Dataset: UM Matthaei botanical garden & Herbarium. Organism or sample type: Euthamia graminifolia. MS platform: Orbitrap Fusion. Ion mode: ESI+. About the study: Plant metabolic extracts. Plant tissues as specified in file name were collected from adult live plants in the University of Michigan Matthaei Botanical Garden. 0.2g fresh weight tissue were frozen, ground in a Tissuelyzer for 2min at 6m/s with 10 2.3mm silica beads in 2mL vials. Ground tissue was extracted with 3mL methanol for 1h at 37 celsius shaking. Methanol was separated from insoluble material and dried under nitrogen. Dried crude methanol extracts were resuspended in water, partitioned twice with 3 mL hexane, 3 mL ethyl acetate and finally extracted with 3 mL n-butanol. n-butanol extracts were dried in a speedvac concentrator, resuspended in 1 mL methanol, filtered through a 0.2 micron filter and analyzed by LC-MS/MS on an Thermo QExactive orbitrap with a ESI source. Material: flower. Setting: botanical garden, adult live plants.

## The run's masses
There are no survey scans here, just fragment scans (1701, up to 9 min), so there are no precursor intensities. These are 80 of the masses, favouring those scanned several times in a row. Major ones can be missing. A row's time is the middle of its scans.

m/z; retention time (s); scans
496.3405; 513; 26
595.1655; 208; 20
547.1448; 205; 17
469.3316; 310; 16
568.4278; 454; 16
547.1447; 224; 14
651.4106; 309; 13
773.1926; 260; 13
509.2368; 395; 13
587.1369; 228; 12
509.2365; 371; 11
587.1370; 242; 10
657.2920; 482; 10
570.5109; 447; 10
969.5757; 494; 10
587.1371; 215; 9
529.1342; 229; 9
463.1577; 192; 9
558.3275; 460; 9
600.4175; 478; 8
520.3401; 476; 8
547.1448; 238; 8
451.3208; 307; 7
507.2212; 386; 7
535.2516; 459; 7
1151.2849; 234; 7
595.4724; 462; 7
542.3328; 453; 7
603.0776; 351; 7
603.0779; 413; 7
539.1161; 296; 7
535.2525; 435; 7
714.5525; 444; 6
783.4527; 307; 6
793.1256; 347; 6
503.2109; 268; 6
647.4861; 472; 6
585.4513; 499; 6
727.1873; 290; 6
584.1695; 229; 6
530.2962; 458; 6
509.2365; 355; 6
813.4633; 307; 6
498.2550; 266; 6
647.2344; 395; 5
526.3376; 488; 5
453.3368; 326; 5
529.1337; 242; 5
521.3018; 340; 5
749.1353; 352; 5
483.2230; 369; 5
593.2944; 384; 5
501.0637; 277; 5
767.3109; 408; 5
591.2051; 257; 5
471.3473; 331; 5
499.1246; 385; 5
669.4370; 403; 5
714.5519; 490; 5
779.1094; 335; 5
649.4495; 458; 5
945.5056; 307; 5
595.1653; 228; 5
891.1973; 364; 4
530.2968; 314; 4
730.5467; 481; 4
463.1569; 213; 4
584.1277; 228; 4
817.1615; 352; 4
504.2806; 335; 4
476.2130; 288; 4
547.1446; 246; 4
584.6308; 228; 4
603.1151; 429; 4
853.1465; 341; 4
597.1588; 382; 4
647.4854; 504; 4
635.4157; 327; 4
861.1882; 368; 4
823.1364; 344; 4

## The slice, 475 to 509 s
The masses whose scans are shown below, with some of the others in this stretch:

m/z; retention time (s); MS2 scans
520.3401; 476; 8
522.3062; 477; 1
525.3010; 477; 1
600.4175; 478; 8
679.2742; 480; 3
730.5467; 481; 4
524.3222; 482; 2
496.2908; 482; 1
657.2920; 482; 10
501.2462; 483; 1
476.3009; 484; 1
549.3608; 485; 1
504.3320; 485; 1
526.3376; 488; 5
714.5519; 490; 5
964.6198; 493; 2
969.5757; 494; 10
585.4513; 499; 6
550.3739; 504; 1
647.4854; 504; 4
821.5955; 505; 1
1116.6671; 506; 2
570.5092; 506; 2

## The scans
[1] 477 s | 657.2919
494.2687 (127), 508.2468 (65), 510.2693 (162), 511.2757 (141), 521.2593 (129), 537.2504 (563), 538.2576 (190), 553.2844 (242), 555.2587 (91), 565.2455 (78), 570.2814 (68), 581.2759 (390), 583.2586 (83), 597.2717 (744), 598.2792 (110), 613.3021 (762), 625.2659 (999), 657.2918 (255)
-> Likely formula C36H40N4O8 ([M+H]+, ion C36H41N4O8+). Likely class: Tetrapyrroles and derivatives.
Peak assignments: 494.2687 C33H36NO3+ (loss of C3H5N3O5); 553.2844 C35H39NO5+•; 565.2455 C33H33N4O5+ (loss of C3H8O3); 581.2759 C34H37N4O5+ (loss of C2H4O3); 597.2717 C34H37N4O6+ (loss of C2H4O2); 613.3021 C35H41N4O6+ (loss of CO2); 625.2659 C35H37N4O7+ (loss of CH4O); 657.2918 C36H41N4O8+ (precursor)

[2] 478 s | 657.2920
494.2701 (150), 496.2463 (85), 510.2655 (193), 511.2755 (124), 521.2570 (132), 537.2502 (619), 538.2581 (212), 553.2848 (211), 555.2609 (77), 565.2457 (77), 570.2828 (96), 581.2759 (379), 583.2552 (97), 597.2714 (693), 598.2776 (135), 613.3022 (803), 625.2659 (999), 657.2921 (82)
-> Likely formula C36H40N4O8 ([M+H]+, ion C36H41N4O8+). Likely class: Tetrapyrroles and derivatives.
Peak assignments: 494.2701 C33H36NO3+ (loss of C3H5N3O5); 510.2655 C33H36NO4+ (loss of C3H5N3O4); 553.2848 C35H39NO5+•; 555.2609 C32H35N4O5+ (loss of C4H6O3); 565.2457 C33H33N4O5+ (loss of C3H8O3); 581.2759 C34H37N4O5+ (loss of C2H4O3); 583.2552 C33H35N4O6+ (loss of C3H6O2); 597.2714 C34H37N4O6+ (loss of C2H4O2); 613.3022 C35H41N4O6+ (loss of CO2); 625.2659 C35H37N4O7+ (loss of CH4O); 657.2921 C36H41N4O8+ (precursor)

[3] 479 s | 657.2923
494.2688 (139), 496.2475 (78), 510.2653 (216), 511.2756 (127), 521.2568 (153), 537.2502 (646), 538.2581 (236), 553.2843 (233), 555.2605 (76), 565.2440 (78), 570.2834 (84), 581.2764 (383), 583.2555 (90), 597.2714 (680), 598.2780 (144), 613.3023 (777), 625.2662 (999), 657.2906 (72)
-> Likely formula C36H40N4O8 ([M+H]+, ion C36H41N4O8+). Likely class: Tetrapyrroles and derivatives.
Peak assignments: 494.2688 C33H36NO3+ (loss of C3H5N3O5); 510.2653 C33H36NO4+ (loss of C3H5N3O4); 553.2843 C35H39NO5+•; 555.2605 C32H35N4O5+ (loss of C4H6O3); 565.2440 C33H33N4O5+ (loss of C3H8O3); 581.2764 C34H37N4O5+ (loss of C2H4O3); 583.2555 C33H35N4O6+ (loss of C3H6O2); 597.2714 C34H37N4O6+ (loss of C2H4O2); 598.2780 C34H38N4O6+•; 613.3023 C35H41N4O6+ (loss of CO2); 625.2662 C35H37N4O7+ (loss of CH4O); 657.2906 C36H41N4O8+ (precursor)

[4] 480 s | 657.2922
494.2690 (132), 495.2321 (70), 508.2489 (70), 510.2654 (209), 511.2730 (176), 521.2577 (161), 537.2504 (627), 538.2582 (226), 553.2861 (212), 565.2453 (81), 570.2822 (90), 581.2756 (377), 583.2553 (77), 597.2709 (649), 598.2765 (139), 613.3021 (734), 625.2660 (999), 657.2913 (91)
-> Likely formula C36H40N4O8 ([M+H]+, ion C36H41N4O8+). Likely class: Tetrapyrroles and derivatives.
Peak assignments: 494.2690 C33H36NO3+ (loss of C3H5N3O5); 508.2489 C33H34NO4+ (loss of C3H7N3O4); 510.2654 C33H36NO4+ (loss of C3H5N3O4); 521.2577 C34H35NO4+•; 565.2453 C33H33N4O5+ (loss of C3H8O3); 581.2756 C34H37N4O5+ (loss of C2H4O3); 583.2553 C33H35N4O6+ (loss of C3H6O2); 597.2709 C34H37N4O6+ (loss of C2H4O2); 613.3021 C35H41N4O6+ (loss of CO2); 625.2660 C35H37N4O7+ (loss of CH4O); 657.2913 C36H41N4O8+ (precursor)

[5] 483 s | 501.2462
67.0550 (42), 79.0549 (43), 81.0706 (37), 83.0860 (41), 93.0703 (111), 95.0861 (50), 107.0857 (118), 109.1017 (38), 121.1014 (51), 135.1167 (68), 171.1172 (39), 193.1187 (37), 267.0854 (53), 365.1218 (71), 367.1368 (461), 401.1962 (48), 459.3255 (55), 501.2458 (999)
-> Best ion formula, uncertain: C26H38NaO8+.
Peak assignments: 67.0550 C5H7+; 79.0549 C6H7+; 81.0706 C6H9+; 83.0860 C6H11+; 93.0703 C7H9+; 95.0861 C7H11+; 107.0857 C8H11+; 109.1017 C8H13+; 121.1014 C9H13+; 135.1167 C10H15+; 171.1172 C13H15+; 365.1218 C16H22NaO8+ (loss of C10H16); 367.1368 C16H24NaO8+ (loss of C10H14); 401.1962 C23H29O6+; 501.2458 C26H38NaO8+ (precursor)

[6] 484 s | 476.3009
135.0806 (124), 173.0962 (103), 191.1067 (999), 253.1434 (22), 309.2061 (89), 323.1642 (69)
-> Ion formula C27H42NO6+; adduct and structure open. Likely class: Benzene and substituted derivatives.
Peak assignments: 135.0806 C9H11O+; 173.0962 C12H13O+; 191.1067 C12H15O2+; 309.2061 C18H29O4+ (loss of C9H13NO2)

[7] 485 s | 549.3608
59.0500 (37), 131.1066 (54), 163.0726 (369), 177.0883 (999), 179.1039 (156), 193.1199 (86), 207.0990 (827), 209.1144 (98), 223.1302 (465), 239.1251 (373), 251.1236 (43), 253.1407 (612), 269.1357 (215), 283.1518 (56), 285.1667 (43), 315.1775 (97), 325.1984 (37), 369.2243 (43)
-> Low-mass fragments fit 131.1066 C7H15O2+.

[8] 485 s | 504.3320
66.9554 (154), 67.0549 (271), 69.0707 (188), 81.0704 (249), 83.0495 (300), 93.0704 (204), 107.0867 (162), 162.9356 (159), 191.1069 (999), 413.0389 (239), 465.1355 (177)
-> Best ion formula, uncertain: C29H46NO6+.
Ranked candidates for C29H42O6 [M+NH4]+: CC1=CCOC(C=CCC2CC3OC3C(O)CCCC(C)CC3CC=CC(CC=CC(=O)O2)O3)C1, p=0.18; C=C1CCCC2CC=CC(CC=CC(=O)OC(C(O)C=CC3CCCCC3)CC3OC3C(O)C1)O2, p=0.09; C=C1CCCC2CC=CC(CC=CC(=O)OC(C(O)C=CC3CC(C)=CCO3)CCCC(O)C1)O2, p=0.03; none of these, p=0.70
Peak assignments: 67.0549 C5H7+; 69.0707 C5H9+; 81.0704 C6H9+; 83.0495 C5H7O+; 93.0704 C7H9+; 191.1069 C12H15O2+

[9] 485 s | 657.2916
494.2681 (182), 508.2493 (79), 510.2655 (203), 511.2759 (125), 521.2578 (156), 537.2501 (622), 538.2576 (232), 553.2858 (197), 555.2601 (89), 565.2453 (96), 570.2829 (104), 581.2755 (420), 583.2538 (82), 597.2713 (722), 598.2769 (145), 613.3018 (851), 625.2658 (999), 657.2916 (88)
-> Likely formula C36H40N4O8 ([M+H]+, ion C36H41N4O8+). Likely class: Tetrapyrroles and derivatives.
Peak assignments: 508.2493 C33H34NO4+ (loss of C3H7N3O4); 510.2655 C33H36NO4+ (loss of C3H5N3O4); 521.2578 C34H35NO4+•; 555.2601 C32H35N4O5+ (loss of C4H6O3); 565.2453 C33H33N4O5+ (loss of C3H8O3); 581.2755 C34H37N4O5+ (loss of C2H4O3); 583.2538 C33H35N4O6+ (loss of C3H6O2); 597.2713 C34H37N4O6+ (loss of C2H4O2); 613.3018 C35H41N4O6+ (loss of CO2); 625.2658 C35H37N4O7+ (loss of CH4O); 657.2916 C36H41N4O8+ (precursor)

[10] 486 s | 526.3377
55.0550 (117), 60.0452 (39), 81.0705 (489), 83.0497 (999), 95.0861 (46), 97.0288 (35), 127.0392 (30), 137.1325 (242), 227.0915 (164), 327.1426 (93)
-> Likely formula C28H44O8 ([M+NH4]+, ion C28H48NO8+).
Peak assignments: 55.0550 C4H7+; 81.0705 C6H9+; 83.0497 C5H7O+; 95.0861 C7H11+; 137.1325 C10H17+; 227.0915 C11H15O5+

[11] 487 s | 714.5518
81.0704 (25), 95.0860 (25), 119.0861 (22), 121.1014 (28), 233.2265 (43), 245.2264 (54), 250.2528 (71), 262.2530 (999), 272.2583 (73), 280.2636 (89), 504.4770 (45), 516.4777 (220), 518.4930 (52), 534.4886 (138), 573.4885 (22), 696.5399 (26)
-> Tentatively the lipid HexCer 34:2;O3 (C40H75NO9, [M+H]+).
Peak assignments: 233.2265 C17H29+; 245.2264 C18H29+; 250.2528 C17H32N+; 262.2530 C18H32N+; 272.2583 C16H34NO2+; 280.2636 C18H34NO+; 504.4770 C33H62NO2+; 516.4777 C34H62NO2+ (loss of C6H14O7); 518.4930 C34H64NO2+ (loss of C6H12O7); 534.4886 C34H64NO3+ (loss of C6H12O6)

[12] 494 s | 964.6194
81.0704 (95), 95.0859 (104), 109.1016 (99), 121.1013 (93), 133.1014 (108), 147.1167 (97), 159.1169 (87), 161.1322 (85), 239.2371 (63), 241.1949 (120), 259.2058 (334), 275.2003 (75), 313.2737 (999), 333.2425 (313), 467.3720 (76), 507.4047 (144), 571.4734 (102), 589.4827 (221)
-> Low-mass fragments fit 161.1322 C12H17+, 159.1169 C12H15+, 147.1167 C11H15+, 133.1014 C10H13+, 121.1013 C9H13+, 109.1016 C8H13+, 95.0859 C7H11+, 81.0704 C6H9+.

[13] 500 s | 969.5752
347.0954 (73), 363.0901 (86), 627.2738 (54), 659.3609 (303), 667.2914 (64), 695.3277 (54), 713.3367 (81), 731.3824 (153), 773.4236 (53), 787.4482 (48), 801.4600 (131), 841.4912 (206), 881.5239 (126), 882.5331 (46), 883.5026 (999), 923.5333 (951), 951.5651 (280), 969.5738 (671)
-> Mass differences fit H2O to 951.5651, C2H6O to 923.5333.

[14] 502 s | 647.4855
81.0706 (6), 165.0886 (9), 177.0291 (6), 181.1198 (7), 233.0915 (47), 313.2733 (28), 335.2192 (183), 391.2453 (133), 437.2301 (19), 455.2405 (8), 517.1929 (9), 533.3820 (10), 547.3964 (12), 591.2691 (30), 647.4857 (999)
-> Best ion formula, uncertain: C37H68NaO7+.
Peak assignments: 165.0886 C8H14NaO2+; 313.2733 C19H37O3+; 335.2192 C18H32NaO4+; 391.2453 C21H36NaO5+; 533.3820 C30H54NaO6+ (loss of C7H14O); 547.3964 C31H56NaO6+ (loss of C6H12O); 647.4857 C37H68NaO7+ (precursor)

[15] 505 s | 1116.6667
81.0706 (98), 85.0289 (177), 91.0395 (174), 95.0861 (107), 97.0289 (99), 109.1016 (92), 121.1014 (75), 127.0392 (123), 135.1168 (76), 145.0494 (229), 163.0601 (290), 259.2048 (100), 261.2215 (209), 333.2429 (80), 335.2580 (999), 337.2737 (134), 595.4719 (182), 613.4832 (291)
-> Low-mass fragments fit 135.1168 C10H15+, 127.0392 C6H7O3+, 121.1014 C9H13+, 109.1016 C8H13+, 97.0289 C5H5O2+, 95.0861 C7H11+, 91.0395 C3H7O3+, 85.0289 C4H5O2+, 81.0706 C6H9+.

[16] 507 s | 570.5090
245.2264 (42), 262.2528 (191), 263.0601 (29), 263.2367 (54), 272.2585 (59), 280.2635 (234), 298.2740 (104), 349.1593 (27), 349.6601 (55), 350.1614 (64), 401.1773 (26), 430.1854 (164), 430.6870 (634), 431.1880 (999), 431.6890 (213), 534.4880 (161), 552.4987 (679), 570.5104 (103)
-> Mass differences fit H2O to 552.4987, 2 H2O to 534.4880.

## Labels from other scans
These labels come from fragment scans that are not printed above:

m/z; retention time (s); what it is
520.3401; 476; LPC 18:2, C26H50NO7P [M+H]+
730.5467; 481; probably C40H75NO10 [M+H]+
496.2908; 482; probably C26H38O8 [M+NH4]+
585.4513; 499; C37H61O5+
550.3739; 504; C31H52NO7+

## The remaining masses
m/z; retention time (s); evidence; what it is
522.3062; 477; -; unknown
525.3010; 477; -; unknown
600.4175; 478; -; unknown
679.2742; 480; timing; probably [M+Na]+ of the molecule that gives 657.2920 (C36H40N4O8)
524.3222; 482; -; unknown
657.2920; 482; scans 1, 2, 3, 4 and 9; probably C36H40N4O8 [M+H]+
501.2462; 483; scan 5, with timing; probably [M+Na]+ of the molecule that gives 496.2908 (C26H38O8)
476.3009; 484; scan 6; C27H42NO6+
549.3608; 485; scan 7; unknown
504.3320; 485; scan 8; tentatively C29H46NO6+
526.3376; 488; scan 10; probably C28H44O8 [M+NH4]+
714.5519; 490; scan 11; tentatively HexCer 34:2;O3, C40H75NO9 [M+H]+
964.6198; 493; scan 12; unknown
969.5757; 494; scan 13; unknown
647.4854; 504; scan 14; tentatively C37H68NaO7+
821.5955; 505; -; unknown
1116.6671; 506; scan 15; unknown
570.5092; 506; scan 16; unknown

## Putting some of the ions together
- At 482 s, 2 masses probably come from one molecule, C26H38O8: 496.2908 [M+NH4]+ and 501.2462 [M+Na]+.
- At 482 s, 2 masses probably come from one molecule, C36H40N4O8: 657.2920 [M+H]+ and 679.2742 [M+Na]+.